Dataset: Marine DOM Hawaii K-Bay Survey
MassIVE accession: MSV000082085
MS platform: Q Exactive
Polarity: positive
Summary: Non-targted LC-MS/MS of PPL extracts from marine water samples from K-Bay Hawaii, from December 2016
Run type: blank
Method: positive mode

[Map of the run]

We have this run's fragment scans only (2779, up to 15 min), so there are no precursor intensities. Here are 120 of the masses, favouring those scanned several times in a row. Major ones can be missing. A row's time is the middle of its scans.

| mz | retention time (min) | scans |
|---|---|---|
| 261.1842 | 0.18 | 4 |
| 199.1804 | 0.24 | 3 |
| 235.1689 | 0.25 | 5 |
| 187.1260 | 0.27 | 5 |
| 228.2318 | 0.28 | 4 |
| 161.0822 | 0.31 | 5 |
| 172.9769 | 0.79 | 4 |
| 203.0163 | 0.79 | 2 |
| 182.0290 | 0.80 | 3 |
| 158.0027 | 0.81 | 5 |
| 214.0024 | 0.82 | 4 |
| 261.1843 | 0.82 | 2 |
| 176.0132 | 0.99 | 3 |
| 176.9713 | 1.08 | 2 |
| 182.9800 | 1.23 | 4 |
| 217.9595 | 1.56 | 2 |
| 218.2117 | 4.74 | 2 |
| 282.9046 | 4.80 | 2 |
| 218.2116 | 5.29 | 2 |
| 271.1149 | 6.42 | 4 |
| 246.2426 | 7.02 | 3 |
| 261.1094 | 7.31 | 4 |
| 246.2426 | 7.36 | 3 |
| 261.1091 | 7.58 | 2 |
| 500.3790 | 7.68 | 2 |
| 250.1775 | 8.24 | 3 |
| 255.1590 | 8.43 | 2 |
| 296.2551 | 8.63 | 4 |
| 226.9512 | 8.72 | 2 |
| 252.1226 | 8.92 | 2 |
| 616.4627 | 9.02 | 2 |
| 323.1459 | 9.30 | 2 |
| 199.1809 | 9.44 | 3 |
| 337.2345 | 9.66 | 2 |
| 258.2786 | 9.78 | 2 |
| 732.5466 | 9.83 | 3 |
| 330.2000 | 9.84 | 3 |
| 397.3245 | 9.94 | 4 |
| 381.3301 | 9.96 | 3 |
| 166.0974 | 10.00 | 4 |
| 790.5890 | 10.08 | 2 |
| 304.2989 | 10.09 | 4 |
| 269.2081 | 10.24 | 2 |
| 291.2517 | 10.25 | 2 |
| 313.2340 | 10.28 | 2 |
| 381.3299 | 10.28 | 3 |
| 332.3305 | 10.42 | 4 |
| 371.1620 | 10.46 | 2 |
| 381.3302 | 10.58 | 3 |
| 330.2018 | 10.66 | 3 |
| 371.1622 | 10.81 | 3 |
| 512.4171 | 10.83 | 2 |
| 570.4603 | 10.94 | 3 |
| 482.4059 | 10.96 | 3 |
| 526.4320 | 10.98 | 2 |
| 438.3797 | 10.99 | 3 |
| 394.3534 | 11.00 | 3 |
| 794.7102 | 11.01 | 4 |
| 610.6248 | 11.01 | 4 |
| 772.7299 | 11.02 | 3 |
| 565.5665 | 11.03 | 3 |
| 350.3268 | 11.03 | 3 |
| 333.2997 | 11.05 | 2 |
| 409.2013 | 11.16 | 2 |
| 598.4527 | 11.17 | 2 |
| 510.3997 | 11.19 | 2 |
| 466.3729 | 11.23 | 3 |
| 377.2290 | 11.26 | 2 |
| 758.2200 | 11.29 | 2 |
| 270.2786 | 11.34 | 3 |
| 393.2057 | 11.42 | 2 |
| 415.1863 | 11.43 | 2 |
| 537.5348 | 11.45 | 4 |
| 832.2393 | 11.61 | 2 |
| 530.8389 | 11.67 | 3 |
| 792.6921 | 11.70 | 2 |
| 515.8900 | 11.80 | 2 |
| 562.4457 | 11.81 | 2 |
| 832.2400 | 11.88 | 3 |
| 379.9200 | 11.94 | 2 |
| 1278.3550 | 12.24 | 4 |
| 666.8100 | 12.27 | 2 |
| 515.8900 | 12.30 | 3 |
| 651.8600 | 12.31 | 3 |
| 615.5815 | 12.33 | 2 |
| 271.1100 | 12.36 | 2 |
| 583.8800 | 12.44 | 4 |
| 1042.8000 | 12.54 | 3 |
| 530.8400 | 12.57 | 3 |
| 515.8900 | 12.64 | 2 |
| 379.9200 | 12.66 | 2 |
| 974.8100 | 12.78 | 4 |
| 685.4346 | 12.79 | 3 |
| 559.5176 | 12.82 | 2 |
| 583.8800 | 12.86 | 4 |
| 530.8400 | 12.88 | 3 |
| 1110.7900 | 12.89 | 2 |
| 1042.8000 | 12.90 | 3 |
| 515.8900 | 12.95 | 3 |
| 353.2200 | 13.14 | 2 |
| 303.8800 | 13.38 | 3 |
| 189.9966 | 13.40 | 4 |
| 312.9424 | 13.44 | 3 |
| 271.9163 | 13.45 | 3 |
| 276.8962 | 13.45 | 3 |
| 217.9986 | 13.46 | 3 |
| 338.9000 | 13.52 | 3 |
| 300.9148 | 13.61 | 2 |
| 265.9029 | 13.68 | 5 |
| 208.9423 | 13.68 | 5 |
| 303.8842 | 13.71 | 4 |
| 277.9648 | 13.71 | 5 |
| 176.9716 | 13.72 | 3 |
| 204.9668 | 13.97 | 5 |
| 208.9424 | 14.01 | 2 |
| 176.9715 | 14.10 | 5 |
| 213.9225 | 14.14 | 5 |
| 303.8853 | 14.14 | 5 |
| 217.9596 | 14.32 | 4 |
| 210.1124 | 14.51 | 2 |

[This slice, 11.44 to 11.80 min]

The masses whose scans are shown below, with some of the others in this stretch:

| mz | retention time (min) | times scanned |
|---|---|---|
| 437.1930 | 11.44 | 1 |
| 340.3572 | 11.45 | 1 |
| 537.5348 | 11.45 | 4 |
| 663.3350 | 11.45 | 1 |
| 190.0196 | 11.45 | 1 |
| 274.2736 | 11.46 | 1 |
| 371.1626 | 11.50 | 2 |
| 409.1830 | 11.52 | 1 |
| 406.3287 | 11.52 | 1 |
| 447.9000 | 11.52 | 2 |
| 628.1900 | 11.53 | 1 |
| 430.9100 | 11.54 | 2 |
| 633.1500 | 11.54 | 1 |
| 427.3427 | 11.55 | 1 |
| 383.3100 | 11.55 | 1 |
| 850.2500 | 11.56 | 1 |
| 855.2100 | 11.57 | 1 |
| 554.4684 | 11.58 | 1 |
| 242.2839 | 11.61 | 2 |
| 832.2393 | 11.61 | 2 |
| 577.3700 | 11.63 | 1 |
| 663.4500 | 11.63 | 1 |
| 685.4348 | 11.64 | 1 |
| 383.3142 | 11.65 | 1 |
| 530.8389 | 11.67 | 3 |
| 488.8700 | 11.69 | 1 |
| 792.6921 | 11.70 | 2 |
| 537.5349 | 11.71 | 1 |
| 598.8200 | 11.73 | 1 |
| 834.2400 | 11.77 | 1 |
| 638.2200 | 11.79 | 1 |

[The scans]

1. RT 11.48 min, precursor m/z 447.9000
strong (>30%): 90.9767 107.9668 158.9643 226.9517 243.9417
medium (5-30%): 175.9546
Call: Reads as inorganic or metal-containing ion. Estimated probability 0.80.

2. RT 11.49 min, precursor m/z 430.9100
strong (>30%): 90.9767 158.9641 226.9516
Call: Reads as salt cluster ion. Estimated probability 0.80.

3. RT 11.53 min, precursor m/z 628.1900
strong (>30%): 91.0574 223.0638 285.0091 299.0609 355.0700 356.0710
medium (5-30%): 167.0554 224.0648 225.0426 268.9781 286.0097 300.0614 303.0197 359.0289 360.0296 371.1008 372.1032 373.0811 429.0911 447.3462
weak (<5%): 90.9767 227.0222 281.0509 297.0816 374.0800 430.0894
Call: Reads as siloxane background ion. Estimated probability 0.95.

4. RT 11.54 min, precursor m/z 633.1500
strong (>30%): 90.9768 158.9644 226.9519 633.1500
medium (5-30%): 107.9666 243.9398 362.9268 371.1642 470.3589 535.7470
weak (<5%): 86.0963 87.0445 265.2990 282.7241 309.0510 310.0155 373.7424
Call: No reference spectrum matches. No confident formula.

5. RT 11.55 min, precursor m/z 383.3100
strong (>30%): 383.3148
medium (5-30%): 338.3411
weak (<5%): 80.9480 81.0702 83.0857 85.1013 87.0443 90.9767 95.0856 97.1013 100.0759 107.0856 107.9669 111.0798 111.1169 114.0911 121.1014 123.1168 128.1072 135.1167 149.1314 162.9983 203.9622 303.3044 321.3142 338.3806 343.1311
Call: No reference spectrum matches. No confident formula.

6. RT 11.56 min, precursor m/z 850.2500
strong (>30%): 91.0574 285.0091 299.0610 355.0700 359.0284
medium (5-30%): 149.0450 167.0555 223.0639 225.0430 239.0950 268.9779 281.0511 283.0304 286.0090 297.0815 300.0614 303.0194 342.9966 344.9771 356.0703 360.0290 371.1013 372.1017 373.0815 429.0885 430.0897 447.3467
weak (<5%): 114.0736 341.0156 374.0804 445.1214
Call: Reads as siloxane background ion. Estimated probability 0.95.

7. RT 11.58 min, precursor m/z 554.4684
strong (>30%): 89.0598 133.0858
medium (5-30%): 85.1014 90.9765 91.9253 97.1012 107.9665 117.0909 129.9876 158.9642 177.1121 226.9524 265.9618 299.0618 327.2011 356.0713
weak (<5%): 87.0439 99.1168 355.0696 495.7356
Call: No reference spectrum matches. No confident formula.

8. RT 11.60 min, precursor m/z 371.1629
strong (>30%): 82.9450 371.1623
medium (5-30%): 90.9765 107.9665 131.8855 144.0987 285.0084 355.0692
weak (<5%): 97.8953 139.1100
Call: Reads as siloxane background ion. This scan alone may not settle the call. Estimated probability 0.93.

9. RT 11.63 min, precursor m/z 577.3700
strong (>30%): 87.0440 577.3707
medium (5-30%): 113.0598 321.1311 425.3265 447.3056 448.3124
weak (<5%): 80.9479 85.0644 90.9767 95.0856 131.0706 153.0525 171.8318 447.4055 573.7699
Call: Ion formula probably C31H54NaO8+.
Annotated peaks:
- 85.0644 C5H9O+
- 87.0440 C4H7O2+
- 95.0856 C7H11+
- 113.0598 C6H9O2+
- 131.0706 C6H11O3+
- 153.0525 C6H10NaO3+
- 321.1311 C15H22NaO6+
- 447.3056 C25H44NaO5+ (loss of C6H10O3)
- 577.3707 C31H54NaO8+ (precursor)

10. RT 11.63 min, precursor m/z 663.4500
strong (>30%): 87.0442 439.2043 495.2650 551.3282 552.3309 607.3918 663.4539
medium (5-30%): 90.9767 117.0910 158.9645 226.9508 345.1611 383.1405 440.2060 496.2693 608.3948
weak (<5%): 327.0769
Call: [M+H]+ of C42H63O4P. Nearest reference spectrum Tris(2,4-di-tert-butylphenyl)phosphate, CC(C)(C)c1ccc(OP(=O)(Oc2ccc(C(C)(C)C)cc2C(C)(C)C)Oc2ccc(C(C)(C)C)cc2C(C)(C)C)c(C(C)(C)C)c1; the fit is partial, so an isomer is as likely. Class: Organic acids and derivatives > Organic phosphoric acids and derivatives.
Annotated peaks:
- 327.0769 C18H16O4P+
- 383.1405 C22H24O4P+
- 439.2043 C26H32O4P+
- 495.2650 C30H40O4P+ (loss of C12H24)
- 551.3282 C34H48O4P+ (loss of C8H16)
- 607.3918 C38H56O4P+ (loss of C4H8)
- 663.4539 C42H64O4P+ (precursor)

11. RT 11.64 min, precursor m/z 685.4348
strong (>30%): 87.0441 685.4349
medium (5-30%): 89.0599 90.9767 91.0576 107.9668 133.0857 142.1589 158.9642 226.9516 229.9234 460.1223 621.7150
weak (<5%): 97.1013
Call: Elutes with scan 10, and the two masses fit one molecule, C42H63O4P, as [M+H]+ there and [M+Na]+ here. That would make the ion C42H63NaO4P+.

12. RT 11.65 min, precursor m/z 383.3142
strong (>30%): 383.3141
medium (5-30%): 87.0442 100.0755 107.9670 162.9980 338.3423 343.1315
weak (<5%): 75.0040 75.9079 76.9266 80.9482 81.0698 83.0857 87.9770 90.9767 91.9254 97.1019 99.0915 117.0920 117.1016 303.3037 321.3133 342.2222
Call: Ion formula probably C21H44NaO4+. This ion alone may not settle the call.

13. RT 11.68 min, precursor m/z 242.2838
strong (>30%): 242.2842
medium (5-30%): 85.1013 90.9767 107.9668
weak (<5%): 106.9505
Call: The ion is C16H36N+.

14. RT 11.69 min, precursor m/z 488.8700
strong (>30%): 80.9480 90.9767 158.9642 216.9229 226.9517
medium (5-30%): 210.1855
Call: Reads as inorganic or metal-containing ion. Estimated probability 0.80.

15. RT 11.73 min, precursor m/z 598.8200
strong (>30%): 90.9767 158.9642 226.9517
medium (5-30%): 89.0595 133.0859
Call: Reads as inorganic or metal-containing ion. Estimated probability 0.80.

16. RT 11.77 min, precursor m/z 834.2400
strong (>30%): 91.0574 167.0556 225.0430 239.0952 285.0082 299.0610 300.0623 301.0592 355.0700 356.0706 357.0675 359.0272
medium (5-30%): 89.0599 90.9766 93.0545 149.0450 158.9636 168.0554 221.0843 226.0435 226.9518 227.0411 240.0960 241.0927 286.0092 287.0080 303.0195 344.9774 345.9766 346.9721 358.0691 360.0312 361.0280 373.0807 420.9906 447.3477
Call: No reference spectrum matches. No confident formula.

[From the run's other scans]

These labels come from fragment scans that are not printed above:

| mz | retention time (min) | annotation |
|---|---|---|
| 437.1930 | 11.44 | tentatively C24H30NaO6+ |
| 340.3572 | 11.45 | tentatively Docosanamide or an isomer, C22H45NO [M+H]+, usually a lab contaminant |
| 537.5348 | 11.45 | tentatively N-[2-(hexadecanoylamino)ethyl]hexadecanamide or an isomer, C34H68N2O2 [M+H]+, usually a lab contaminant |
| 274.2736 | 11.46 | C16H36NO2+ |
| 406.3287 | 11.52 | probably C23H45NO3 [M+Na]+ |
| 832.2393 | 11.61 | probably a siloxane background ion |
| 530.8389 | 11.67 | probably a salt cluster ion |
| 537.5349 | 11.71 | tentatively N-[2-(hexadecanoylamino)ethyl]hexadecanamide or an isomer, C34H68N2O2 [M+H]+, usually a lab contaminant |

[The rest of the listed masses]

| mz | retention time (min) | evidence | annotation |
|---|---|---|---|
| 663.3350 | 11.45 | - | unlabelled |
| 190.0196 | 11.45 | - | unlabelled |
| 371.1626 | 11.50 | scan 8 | probably a siloxane background ion |
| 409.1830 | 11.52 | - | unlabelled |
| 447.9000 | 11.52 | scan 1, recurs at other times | probably an inorganic or metal-containing ion (perhaps background, or a peak's tail) |
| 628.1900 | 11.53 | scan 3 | probably a siloxane background ion |
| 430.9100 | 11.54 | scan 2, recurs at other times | probably a salt cluster ion (perhaps background, or a peak's tail) |
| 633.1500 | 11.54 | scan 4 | unlabelled |
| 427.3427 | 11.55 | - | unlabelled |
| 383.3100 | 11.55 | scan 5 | unlabelled |
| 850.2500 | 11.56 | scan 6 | probably a siloxane background ion |
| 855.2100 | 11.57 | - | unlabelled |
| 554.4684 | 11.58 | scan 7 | unlabelled |
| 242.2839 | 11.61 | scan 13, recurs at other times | probably C16H36N+ (perhaps background, or a peak's tail) |
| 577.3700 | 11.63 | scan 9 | tentatively C31H54NaO8+ |
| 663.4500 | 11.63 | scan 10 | tentatively Tris(2,4-di-tert-butylphenyl)phosphate or an isomer, C42H63O4P [M+H]+, usually a lab contaminant |
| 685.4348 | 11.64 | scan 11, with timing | probably [M+Na]+ of the molecule that gives 663.4500 (tentatively Tris(2,4-di-tert-butylphenyl)phosphate or an isomer), usually a lab contaminant |
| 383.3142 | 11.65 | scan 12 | tentatively C21H44NaO4+ |
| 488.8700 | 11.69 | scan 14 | probably an inorganic or metal-containing ion |
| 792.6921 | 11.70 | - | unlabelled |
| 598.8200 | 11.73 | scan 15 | probably an inorganic or metal-containing ion |
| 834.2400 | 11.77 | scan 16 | unlabelled |
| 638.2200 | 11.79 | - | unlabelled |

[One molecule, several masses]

- At 11.63 min, 2 masses probably come from one molecule, tentatively Tris(2,4-di-tert-butylphenyl)phosphate or an isomer (C42H63O4P), usually a lab contaminant: 663.4500 [M+H]+ and 685.4348 [M+Na]+.